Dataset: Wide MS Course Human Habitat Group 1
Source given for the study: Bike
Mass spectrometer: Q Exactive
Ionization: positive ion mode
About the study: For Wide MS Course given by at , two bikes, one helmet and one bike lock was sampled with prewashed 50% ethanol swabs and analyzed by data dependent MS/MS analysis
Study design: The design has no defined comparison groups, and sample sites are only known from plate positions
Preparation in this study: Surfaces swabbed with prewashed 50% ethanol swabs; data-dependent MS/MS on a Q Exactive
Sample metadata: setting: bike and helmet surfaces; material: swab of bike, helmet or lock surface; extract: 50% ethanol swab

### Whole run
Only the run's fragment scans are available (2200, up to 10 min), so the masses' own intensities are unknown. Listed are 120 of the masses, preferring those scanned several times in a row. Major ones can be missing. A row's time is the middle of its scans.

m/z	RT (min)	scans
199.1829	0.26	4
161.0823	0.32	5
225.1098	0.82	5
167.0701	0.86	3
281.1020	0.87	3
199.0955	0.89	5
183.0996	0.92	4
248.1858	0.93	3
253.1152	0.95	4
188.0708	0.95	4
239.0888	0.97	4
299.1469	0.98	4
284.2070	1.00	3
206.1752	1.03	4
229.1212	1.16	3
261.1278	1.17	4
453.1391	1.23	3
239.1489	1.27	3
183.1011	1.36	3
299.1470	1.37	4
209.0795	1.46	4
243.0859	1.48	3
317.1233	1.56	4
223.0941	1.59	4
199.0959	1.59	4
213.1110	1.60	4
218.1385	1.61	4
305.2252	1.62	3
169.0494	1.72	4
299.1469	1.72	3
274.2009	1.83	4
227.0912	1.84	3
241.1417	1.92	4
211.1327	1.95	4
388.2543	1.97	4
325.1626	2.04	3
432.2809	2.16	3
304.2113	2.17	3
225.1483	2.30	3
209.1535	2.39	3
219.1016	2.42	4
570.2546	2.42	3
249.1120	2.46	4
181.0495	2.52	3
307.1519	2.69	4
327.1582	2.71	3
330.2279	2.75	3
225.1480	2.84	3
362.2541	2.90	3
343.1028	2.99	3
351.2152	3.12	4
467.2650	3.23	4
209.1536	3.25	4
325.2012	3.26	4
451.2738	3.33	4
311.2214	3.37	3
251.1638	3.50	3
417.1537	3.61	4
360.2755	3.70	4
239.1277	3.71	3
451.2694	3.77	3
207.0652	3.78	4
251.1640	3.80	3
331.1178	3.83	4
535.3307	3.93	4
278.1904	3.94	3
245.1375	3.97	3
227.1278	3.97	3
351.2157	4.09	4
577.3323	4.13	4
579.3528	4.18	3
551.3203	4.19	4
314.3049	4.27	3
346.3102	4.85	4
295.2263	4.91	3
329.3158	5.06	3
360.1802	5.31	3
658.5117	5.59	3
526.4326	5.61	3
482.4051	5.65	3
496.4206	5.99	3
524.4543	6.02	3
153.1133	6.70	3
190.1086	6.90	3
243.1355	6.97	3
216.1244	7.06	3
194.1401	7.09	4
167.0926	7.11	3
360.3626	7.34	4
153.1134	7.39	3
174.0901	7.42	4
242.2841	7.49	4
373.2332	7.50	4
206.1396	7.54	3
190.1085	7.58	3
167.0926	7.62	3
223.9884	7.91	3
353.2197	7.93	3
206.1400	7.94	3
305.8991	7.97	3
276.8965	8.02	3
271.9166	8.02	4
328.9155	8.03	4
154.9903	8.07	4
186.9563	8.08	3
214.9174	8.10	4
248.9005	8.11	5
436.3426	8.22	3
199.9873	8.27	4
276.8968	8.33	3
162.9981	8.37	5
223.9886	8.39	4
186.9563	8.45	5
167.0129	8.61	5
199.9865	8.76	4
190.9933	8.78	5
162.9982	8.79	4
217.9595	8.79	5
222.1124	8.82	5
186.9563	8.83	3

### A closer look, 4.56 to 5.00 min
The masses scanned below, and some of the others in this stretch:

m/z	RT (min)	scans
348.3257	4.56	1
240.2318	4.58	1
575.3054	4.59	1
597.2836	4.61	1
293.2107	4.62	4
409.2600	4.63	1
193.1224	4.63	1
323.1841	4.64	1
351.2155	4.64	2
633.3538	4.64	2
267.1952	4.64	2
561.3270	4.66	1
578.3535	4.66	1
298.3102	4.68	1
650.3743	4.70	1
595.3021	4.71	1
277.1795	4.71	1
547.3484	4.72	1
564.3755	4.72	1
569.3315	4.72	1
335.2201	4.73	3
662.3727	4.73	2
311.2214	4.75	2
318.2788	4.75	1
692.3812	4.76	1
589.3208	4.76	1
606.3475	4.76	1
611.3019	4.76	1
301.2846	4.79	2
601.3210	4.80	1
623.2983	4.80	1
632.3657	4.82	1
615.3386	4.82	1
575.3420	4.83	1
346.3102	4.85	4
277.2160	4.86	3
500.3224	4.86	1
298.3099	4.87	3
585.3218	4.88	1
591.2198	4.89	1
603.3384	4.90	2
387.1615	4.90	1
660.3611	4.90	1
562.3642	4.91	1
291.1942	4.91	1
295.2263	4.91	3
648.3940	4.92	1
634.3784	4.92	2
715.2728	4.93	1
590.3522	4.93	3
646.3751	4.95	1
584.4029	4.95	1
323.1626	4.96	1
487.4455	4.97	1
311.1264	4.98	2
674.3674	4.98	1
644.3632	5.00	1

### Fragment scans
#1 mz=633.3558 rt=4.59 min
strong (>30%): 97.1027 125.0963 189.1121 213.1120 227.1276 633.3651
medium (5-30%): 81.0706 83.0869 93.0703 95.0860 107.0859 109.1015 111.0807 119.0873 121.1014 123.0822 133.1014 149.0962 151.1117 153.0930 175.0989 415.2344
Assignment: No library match. No confident formula. Small ions: 149.0962 C10H13O+, 133.1014 C10H13+, 111.0807 C7H11O+, 109.1015 C8H13+, 107.0859 C8H11+, 95.0860 C7H11+, 93.0703 C7H9+, 81.0706 C6H9+.

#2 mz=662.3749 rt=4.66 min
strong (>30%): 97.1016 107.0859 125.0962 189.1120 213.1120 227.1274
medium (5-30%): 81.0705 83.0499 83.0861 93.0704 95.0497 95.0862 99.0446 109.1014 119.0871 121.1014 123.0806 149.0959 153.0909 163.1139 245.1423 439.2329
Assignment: Tentative composition C32H56NO13+. This scan alone may not settle the call.
Annotated peaks:
- 81.0705 = C6H9+
- 83.0499 = C5H7O+
- 83.0861 = C6H11+
- 93.0704 = C7H9+
- 95.0497 = C6H7O+
- 95.0862 = C7H11+
- 97.1016 = C7H13+
- 99.0446 = C5H7O2+
- 107.0859 = C8H11+
- 109.1014 = C8H13+
- 149.0959 = C10H13O+
- 153.0909 = C9H13O2+
- 189.1120 = C9H17O4+
- 213.1120 = C11H17O4+
- 227.1274 = C12H19O4+
- 245.1423 = C15H19NO2+•
- 439.2329 = C23H35O8+

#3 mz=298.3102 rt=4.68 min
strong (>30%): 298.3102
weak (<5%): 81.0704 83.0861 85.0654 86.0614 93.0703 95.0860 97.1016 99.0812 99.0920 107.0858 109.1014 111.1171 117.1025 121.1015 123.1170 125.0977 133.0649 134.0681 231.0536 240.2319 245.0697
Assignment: Tentative composition C19H40NO+. This scan alone may not settle the call.
Annotated peaks:
- 81.0704 = C6H9+
- 83.0861 = C6H11+
- 85.0654 = C5H9O+
- 93.0703 = C7H9+
- 95.0860 = C7H11+
- 97.1016 = C7H13+
- 99.0812 = C6H11O+
- 107.0858 = C8H11+
- 109.1014 = C8H13+
- 111.1171 = C8H15+
- 123.1170 = C9H15+
- 240.2319 = C15H30NO+ (loss of C4H10)
- 298.3102 = C19H40NO+ (precursor)

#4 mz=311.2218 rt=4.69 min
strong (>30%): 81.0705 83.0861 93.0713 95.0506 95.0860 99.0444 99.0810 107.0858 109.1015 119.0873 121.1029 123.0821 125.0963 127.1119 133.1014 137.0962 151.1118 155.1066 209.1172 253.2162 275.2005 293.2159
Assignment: Composition C18H31O4+; not identified further.
Annotated peaks:
- 81.0705 = C6H9+
- 83.0861 = C6H11+
- 95.0860 = C7H11+
- 99.0444 = C5H7O2+
- 99.0810 = C6H11O+
- 107.0858 = C8H11+
- 109.1015 = C8H13+
- 127.1119 = C8H15O+
- 133.1014 = C10H13+
- 137.0962 = C9H13O+
- 151.1118 = C10H15O+
- 155.1066 = C9H15O2+
- 209.1172 = C12H17O3+
- 253.2162 = C16H29O2+ (loss of C2H2O2)
- 275.2005 = C18H27O2+ (loss of 2 H2O)

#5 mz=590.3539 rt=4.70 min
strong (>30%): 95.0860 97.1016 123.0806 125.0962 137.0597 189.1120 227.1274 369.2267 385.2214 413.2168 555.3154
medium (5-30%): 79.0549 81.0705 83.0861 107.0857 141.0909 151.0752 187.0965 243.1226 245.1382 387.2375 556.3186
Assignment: Tentative composition C29H52NO11+.
Annotated peaks:
- 79.0549 = C6H7+
- 81.0705 = C6H9+
- 83.0861 = C6H11+
- 95.0860 = C7H11+
- 97.1016 = C7H13+
- 107.0857 = C8H11+
- 137.0597 = C8H9O2+
- 141.0909 = C8H13O2+
- 151.0752 = C9H11O2+
- 187.0965 = C9H15O4+
- 189.1120 = C9H17O4+
- 227.1274 = C12H19O4+
- 243.1226 = C12H19O5+
- 245.1382 = C12H21O5+
- 369.2267 = C20H33O6+
- 385.2214 = C20H33O7+
- 387.2375 = C20H35O7+
- 413.2168 = C21H33O8+
- 555.3154 = C29H47O10+ (loss of H2O + NH3)

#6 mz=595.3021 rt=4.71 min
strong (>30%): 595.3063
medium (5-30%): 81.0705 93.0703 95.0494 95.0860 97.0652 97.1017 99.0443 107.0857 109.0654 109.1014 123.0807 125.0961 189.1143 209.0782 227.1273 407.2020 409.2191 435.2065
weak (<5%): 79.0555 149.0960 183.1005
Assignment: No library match. No confident formula. Small ions: 109.1014 C8H13+, 109.0654 C7H9O+, 107.0857 C8H11+, 99.0443 C5H7O2+, 97.1017 C7H13+, 97.0652 C6H9O+, 95.0860 C7H11+, 95.0494 C6H7O+, 93.0703 C7H9+, 81.0705 C6H9+.

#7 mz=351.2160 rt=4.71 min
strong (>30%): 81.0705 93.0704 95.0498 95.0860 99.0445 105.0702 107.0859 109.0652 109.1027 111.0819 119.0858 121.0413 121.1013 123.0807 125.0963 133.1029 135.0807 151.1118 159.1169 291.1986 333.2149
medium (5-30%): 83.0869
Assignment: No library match. No confident formula. Small ions: 159.1169 C12H15+, 151.1118 C10H15O+, 119.0858 C9H11+, 109.0652 C7H9O+, 107.0859 C8H11+, 105.0702 C8H9+, 99.0445 C5H7O2+, 95.0860 C7H11+, 95.0498 C6H7O+, 93.0704 C7H9+, 81.0705 C6H9+.

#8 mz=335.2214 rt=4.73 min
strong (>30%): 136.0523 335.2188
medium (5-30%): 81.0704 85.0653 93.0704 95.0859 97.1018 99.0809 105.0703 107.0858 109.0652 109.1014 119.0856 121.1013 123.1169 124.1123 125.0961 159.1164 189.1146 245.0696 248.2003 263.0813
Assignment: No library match. No confident formula. Small ions: 159.1164 C12H15+, 124.1123 C8H14N+, 123.1169 C9H15+, 119.0856 C9H11+, 109.1014 C8H13+, 109.0652 C7H9O+, 107.0858 C8H11+, 105.0703 C8H9+, 99.0809 C6H11O+, 97.1018 C7H13+, 95.0859 C7H11+, 93.0704 C7H9+, 85.0653 C5H9O+, 81.0704 C6H9+.

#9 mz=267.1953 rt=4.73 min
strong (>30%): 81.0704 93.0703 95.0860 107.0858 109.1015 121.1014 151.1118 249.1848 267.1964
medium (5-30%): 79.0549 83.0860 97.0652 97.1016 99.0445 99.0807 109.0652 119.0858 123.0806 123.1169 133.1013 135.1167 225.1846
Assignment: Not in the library, but it fragments like 6-Oxocativic acid (CC1=CC(=O)C2C(C)(C)CCCC2(C)C1CCC(C)CC(=O)O) offset by -54.0470 = -C4H6. That gives C16H26O3 ([M+H]+). Treat the relationship as a lead only.
Annotated peaks:
- 79.0549 = C6H7+
- 81.0704 = C6H9+
- 83.0860 = C6H11+
- 93.0703 = C7H9+
- 95.0860 = C7H11+
- 97.0652 = C6H9O+
- 107.0858 = C8H11+
- 109.0652 = C7H9O+
- 109.1015 = C8H13+
- 119.0858 = C9H11+
- 123.1169 = C9H15+
- 133.1013 = C10H13+
- 135.1167 = C10H15+
- 151.1118 = C10H15O+
- 249.1848 = C16H25O2+ (loss of H2O)
- 267.1964 = C16H27O3+ (precursor)

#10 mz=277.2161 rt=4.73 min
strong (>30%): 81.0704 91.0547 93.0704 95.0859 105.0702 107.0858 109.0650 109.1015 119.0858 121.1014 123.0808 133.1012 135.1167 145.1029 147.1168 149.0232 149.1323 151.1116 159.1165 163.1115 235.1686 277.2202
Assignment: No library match. No confident formula. Losses from the precursor: C3H6 to 235.1686. Small ions: 159.1165 C12H15+, 149.1323 C11H17+, 147.1168 C11H15+, 135.1167 C10H15+, 133.1012 C10H13+, 119.0858 C9H11+, 109.1015 C8H13+, 109.0650 C7H9O+, 107.0858 C8H11+, 105.0702 C8H9+, 95.0859 C7H11+, 93.0704 C7H9+, 91.0547 C7H7+, 81.0704 C6H9+. Often a marker: 91.0547 (benzyl or tropylium); isomers are possible.

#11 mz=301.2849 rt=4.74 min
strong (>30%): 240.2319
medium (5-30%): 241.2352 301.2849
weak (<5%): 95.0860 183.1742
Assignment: Likely lauramidopropyl dimethylamine oxide, CCCCCCCCCCCC(=O)NCCC[N+](C)(C)[O-] or a close isomer (C17H36N2O2, [M+H]+). Likely class: Fatty Acyls.
Annotated peaks:
- 240.2319 = C15H30NO+ (loss of C2H7NO)
- 301.2849 = C17H37N2O2+ (precursor)

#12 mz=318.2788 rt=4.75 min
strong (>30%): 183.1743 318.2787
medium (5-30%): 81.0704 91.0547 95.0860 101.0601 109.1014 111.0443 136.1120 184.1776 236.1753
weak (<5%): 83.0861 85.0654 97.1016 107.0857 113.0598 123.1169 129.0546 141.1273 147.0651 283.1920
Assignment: C21H36NO+; most likely C21H36NO as [M]+. No structure assigned.
Annotated peaks:
- 81.0704 = C6H9+
- 83.0861 = C6H11+
- 91.0547 = C7H7+
- 95.0860 = C7H11+
- 97.1016 = C7H13+
- 109.1014 = C8H13+
- 123.1169 = C9H15+
- 136.1120 = C9H14N+
- 183.1743 = C12H23O+
- 318.2787 = C21H36NO+ (precursor)
Structure candidates for C21H36NO [M]+, most likely first:
- 0.13 CCCCCCCCC(=O)CCC[N+](C)(C)Cc1ccccc1 (in silico)
- 0.87 other

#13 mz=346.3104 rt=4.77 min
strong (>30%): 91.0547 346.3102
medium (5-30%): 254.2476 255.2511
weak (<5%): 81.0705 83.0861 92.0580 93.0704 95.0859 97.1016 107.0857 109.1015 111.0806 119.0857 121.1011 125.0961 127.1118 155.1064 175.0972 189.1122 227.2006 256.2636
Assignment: C23H40NO+; most likely C23H40NO as [M]+. No structure assigned.
Annotated peaks:
- 81.0705 = C6H9+
- 83.0861 = C6H11+
- 91.0547 = C7H7+
- 93.0704 = C7H9+
- 95.0859 = C7H11+
- 97.1016 = C7H13+
- 107.0857 = C8H11+
- 109.1015 = C8H13+
- 111.0806 = C7H11O+
- 119.0857 = C9H11+
- 127.1118 = C8H15O+
- 254.2476 = C16H32NO+ (loss of C7H8)
- 256.2636 = C16H34NO+ (loss of C7H6)
- 346.3102 = C23H40NO+ (precursor)
Structure candidates for C23H40NO [M]+, most likely first:
- 0.25 CC(=O)CCCCCCCCCCCC[N+](C)(C)Cc1ccccc1
- 0.75 other

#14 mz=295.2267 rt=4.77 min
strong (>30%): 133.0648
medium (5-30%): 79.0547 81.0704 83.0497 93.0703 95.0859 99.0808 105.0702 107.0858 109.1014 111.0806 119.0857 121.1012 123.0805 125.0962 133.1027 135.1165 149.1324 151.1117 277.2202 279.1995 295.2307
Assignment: Composition C18H31O3+; not identified further.
Annotated peaks:
- 79.0547 = C6H7+
- 81.0704 = C6H9+
- 83.0497 = C5H7O+
- 93.0703 = C7H9+
- 95.0859 = C7H11+
- 99.0808 = C6H11O+
- 105.0702 = C8H9+
- 107.0858 = C8H11+
- 109.1014 = C8H13+
- 111.0806 = C7H11O+
- 119.0857 = C9H11+
- 133.0648 = C9H9O+
- 135.1165 = C10H15+
- 149.1324 = C11H17+
- 151.1117 = C10H15O+

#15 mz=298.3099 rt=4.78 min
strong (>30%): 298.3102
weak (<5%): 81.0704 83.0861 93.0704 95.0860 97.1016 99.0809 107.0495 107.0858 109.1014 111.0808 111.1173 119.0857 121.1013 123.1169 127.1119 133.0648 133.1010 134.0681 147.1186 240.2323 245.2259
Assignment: C19H40NO+; most likely C19H39NO as [M+H]+. No structure assigned.
Annotated peaks:
- 81.0704 = C6H9+
- 83.0861 = C6H11+
- 93.0704 = C7H9+
- 95.0860 = C7H11+
- 97.1016 = C7H13+
- 99.0809 = C6H11O+
- 107.0858 = C8H11+
- 109.1014 = C8H13+
- 111.0808 = C7H11O+
- 111.1173 = C8H15+
- 123.1169 = C9H15+
- 127.1119 = C8H15O+
- 240.2323 = C15H30NO+ (loss of C4H10)
- 298.3102 = C19H40NO+ (precursor)

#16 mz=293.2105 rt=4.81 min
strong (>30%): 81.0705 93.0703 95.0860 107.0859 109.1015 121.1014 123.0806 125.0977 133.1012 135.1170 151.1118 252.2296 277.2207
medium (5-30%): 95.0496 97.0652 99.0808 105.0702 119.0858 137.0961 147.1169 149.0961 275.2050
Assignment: Composition C18H29O3+; not identified further. Likely class: Fatty Acyls.
Annotated peaks:
- 81.0705 = C6H9+
- 93.0703 = C7H9+
- 95.0496 = C6H7O+
- 95.0860 = C7H11+
- 97.0652 = C6H9O+
- 99.0808 = C6H11O+
- 105.0702 = C8H9+
- 107.0859 = C8H11+
- 109.1015 = C8H13+
- 119.0858 = C9H11+
- 133.1012 = C10H13+
- 135.1170 = C10H15+
- 137.0961 = C9H13O+
- 147.1169 = C11H15+
- 149.0961 = C10H13O+
- 151.1118 = C10H15O+

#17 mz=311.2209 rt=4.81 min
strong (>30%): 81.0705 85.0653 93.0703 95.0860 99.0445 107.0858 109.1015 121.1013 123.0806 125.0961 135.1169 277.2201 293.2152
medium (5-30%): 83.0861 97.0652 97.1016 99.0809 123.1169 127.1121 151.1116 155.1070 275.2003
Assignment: Composition C18H31O4+; not identified further.
Annotated peaks:
- 81.0705 = C6H9+
- 83.0861 = C6H11+
- 85.0653 = C5H9O+
- 93.0703 = C7H9+
- 95.0860 = C7H11+
- 97.0652 = C6H9O+
- 97.1016 = C7H13+
- 99.0445 = C5H7O2+
- 99.0809 = C6H11O+
- 107.0858 = C8H11+
- 109.1015 = C8H13+
- 123.1169 = C9H15+
- 127.1121 = C8H15O+
- 135.1169 = C10H15+
- 151.1116 = C10H15O+
- 155.1070 = C9H15O2+
- 275.2003 = C18H27O2+ (loss of 2 H2O)
Structure candidates for C18H30O4 [M+H]+, most likely first:
- 0.10 Sterebin A, CC(=O)C=CC1C(C)(O)C(O)C(O)C2C(C)(C)CCCC21C
- 0.90 other

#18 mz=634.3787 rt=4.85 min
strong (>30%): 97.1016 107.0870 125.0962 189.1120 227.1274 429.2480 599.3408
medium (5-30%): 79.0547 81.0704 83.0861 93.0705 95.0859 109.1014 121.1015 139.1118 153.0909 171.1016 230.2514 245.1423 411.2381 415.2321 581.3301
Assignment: C31H56NO12+; most likely C31H52O12 as [M+NH4]+. No structure assigned.
Annotated peaks:
- 79.0547 = C6H7+
- 81.0704 = C6H9+
- 83.0861 = C6H11+
- 93.0705 = C7H9+
- 95.0859 = C7H11+
- 97.1016 = C7H13+
- 109.1014 = C8H13+
- 139.1118 = C9H15O+
- 153.0909 = C9H13O2+
- 171.1016 = C9H15O3+
- 189.1120 = C9H17O4+
- 227.1274 = C12H19O4+
- 245.1423 = C15H19NO2+•
- 411.2381 = C22H35O7+
- 415.2321 = C21H35O8+
- 429.2480 = C22H37O8+
- 581.3301 = C31H49O10+ (loss of 2 H2O + NH3)
- 599.3408 = C31H51O11+ (loss of H2O + NH3)

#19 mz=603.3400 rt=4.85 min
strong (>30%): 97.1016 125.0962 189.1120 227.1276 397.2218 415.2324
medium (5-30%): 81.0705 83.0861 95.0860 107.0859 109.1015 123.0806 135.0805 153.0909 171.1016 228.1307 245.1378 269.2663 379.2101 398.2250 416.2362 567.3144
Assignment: Tentative composition C30H51O12+.
Annotated peaks:
- 81.0705 = C6H9+
- 83.0861 = C6H11+
- 95.0860 = C7H11+
- 97.1016 = C7H13+
- 107.0859 = C8H11+
- 109.1015 = C8H13+
- 153.0909 = C9H13O2+
- 171.1016 = C9H15O3+
- 189.1120 = C9H17O4+
- 227.1276 = C12H19O4+
- 245.1378 = C12H21O5+
- 379.2101 = C21H31O6+
- 397.2218 = C21H33O7+
- 415.2324 = C21H35O8+
- 567.3144 = C30H47O10+ (loss of 2 H2O)

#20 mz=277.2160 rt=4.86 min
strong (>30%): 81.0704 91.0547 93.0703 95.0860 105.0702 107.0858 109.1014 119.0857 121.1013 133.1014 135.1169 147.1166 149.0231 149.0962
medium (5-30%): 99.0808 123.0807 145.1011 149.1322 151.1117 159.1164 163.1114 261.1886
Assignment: Tentative: FA 18:4 (C18H28O2, [M+H]+). (fatty acid).
Annotated peaks:
- 81.0704 = C6H9+
- 91.0547 = C7H7+
- 93.0703 = C7H9+
- 95.0860 = C7H11+
- 99.0808 = C6H11O+
- 105.0702 = C8H9+
- 107.0858 = C8H11+
- 109.1014 = C8H13+
- 119.0857 = C9H11+
- 133.1014 = C10H13+
- 135.1169 = C10H15+
- 145.1011 = C11H13+
- 147.1166 = C11H15+
- 149.0962 = C10H13O+
- 149.1322 = C11H17+
- 151.1117 = C10H15O+
- 159.1164 = C12H15+
- 163.1114 = C11H15O+

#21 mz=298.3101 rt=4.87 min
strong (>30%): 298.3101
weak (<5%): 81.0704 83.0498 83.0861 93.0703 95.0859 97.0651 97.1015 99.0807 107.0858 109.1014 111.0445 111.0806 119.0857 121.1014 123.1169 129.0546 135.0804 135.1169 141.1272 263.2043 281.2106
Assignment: Tentative composition C19H40NO+.
Annotated peaks:
- 81.0704 = C6H9+
- 83.0498 = C5H7O+
- 83.0861 = C6H11+
- 93.0703 = C7H9+
- 95.0859 = C7H11+
- 97.0651 = C6H9O+
- 97.1015 = C7H13+
- 99.0807 = C6H11O+
- 107.0858 = C8H11+
- 109.1014 = C8H13+
- 111.0806 = C7H11O+
- 123.1169 = C9H15+
- 135.1169 = C10H15+
- 141.1272 = C9H17O+
- 298.3101 = C19H40NO+ (precursor)

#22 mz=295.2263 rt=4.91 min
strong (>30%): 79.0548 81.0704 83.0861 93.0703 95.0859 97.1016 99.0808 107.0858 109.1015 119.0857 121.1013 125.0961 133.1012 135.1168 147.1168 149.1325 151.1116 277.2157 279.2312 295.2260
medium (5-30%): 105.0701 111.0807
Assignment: C18H31O3+; most likely C18H30O3 as [M+H]+. No structure assigned.
Annotated peaks:
- 79.0548 = C6H7+
- 81.0704 = C6H9+
- 83.0861 = C6H11+
- 93.0703 = C7H9+
- 95.0859 = C7H11+
- 97.1016 = C7H13+
- 99.0808 = C6H11O+
- 105.0701 = C8H9+
- 107.0858 = C8H11+
- 109.1015 = C8H13+
- 111.0807 = C7H11O+
- 119.0857 = C9H11+
- 133.1012 = C10H13+
- 135.1168 = C10H15+
- 147.1168 = C11H15+
- 149.1325 = C11H17+
- 151.1116 = C10H15O+
- 277.2157 = C18H29O2+ (loss of H2O)
- 295.2260 = C18H31O3+ (precursor)

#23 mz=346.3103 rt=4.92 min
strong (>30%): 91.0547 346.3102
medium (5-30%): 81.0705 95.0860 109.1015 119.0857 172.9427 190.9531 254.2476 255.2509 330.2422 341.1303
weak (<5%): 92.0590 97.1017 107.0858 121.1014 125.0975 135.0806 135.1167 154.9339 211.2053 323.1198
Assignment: Composition C23H40NO+; not identified further.
Annotated peaks:
- 81.0705 = C6H9+
- 91.0547 = C7H7+
- 95.0860 = C7H11+
- 97.1017 = C7H13+
- 107.0858 = C8H11+
- 109.1015 = C8H13+
- 119.0857 = C9H11+
- 135.1167 = C10H15+
- 211.2053 = C14H27O+
- 254.2476 = C16H32NO+ (loss of C7H8)
- 346.3102 = C23H40NO+ (precursor)

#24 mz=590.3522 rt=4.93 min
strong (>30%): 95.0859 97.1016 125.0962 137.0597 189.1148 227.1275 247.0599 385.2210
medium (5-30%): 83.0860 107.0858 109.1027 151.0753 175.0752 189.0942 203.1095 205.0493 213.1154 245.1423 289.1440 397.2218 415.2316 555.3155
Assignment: Tentative composition C29H52NO11+. This scan alone may not settle the call.
Annotated peaks:
- 83.0860 = C6H11+
- 95.0859 = C7H11+
- 97.1016 = C7H13+
- 107.0858 = C8H11+
- 137.0597 = C8H9O2+
- 151.0753 = C9H11O2+
- 175.0752 = C11H11O2+
- 189.1148 = C12H15NO+•
- 205.0493 = C11H9O4+
- 213.1154 = C14H15NO+•
- 227.1275 = C12H19O4+
- 245.1423 = C15H19NO2+•
- 247.0599 = C13H11O5+
- 289.1440 = C17H21O4+
- 385.2210 = C20H33O7+
- 397.2218 = C21H33O7+
- 415.2316 = C21H35O8+
- 555.3155 = C29H47O10+ (loss of H2O + NH3)

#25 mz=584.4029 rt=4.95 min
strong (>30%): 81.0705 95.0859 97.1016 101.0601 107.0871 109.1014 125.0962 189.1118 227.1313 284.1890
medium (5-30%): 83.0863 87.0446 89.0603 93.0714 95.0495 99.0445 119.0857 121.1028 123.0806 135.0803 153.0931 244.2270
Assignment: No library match. No confident formula. Small ions: 119.0857 C9H11+, 109.1014 C8H13+, 101.0601 C5H9O2+, 99.0445 C5H7O2+, 97.1016 C7H13+, 95.0859 C7H11+, 95.0495 C6H7O+, 89.0603 C4H9O2+, 87.0446 C4H7O2+, 83.0863 C6H11+, 81.0705 C6H9+. Often a marker: 89.0603 (polyethylene glycol unit); isomers are possible.

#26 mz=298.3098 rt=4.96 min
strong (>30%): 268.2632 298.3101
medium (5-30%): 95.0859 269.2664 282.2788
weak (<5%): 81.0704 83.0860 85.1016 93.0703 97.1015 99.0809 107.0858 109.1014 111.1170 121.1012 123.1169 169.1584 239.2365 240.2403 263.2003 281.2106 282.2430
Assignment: Composition C19H40NO+; not identified further.
Annotated peaks:
- 81.0704 = C6H9+
- 83.0860 = C6H11+
- 85.1016 = C6H13+
- 95.0859 = C7H11+
- 97.1015 = C7H13+
- 109.1014 = C8H13+
- 169.1584 = C11H21O+
- 239.2365 = C16H31O+ (loss of C3H9N)
- 268.2632 = C17H34NO+ (loss of C2H6)
- 282.2788 = C18H36NO+ (loss of CH4)
- 298.3101 = C19H40NO+ (precursor)
Structure candidates for C19H40NO [M]+, most likely first:
- 0.16 trimethyl(5-oxohexadecyl)azanium, CCCCCCCCCCCC(=O)CCCC[N+](C)(C)C
- 0.84 other

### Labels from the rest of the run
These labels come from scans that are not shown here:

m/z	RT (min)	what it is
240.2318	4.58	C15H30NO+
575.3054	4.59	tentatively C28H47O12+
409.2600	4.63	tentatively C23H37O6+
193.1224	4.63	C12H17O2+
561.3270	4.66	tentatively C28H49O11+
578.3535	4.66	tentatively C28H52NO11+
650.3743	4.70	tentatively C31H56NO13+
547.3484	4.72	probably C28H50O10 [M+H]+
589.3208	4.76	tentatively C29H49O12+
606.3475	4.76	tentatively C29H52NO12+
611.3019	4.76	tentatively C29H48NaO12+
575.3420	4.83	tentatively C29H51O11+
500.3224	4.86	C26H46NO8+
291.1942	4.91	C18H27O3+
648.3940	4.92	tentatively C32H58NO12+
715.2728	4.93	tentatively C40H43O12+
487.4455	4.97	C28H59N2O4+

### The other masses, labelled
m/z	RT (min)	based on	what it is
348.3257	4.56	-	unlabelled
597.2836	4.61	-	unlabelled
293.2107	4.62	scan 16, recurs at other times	C18H29O3+ (perhaps background, or a peak's tail)
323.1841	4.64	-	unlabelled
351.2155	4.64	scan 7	unlabelled
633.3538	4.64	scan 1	unlabelled
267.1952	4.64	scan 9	probably C16H26O3 [M+H]+
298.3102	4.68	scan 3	tentatively C19H40NO+
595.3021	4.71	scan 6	unlabelled
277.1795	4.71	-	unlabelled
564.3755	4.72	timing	probably [M+NH4]+ of the molecule that gives 547.3484 (C28H50O10)
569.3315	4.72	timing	probably [M+Na]+ of the molecule that gives 547.3484 (C28H50O10)
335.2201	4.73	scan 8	unlabelled
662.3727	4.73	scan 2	tentatively C32H56NO13+
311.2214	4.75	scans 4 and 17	C18H31O4+
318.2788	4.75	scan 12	probably C21H36NO [M]+
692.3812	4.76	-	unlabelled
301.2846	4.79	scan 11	likely lauramidopropyl dimethylamine oxide or an isomer, C17H36N2O2 [M+H]+, usually a lab contaminant
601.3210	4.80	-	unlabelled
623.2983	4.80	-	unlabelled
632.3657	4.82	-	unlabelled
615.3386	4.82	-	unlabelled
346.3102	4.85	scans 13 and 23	probably C23H40NO [M]+
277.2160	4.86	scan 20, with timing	tentatively FA 18:4 or an isomer, C18H28O2 [M+H]+, though it may just be [M+H-H2O]+ of the molecule that gives 295.2263 (C18H30O3)
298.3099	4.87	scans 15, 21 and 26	probably C19H39NO [M+H]+
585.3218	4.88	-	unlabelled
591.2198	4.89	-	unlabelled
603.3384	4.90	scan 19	tentatively C30H51O12+
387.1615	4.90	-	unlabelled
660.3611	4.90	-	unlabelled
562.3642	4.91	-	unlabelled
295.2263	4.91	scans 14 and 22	probably C18H30O3 [M+H]+
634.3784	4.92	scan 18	probably C31H52O12 [M+NH4]+
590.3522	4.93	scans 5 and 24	tentatively C29H52NO11+
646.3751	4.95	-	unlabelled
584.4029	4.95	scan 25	unlabelled
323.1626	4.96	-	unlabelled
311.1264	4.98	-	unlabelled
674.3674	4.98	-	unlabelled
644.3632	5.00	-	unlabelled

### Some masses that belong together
- At 4.72 min, 3 masses probably come from one molecule, C28H50O10: 547.3484 [M+H]+, 569.3315 [M+Na]+ and 564.3755 [M+NH4]+.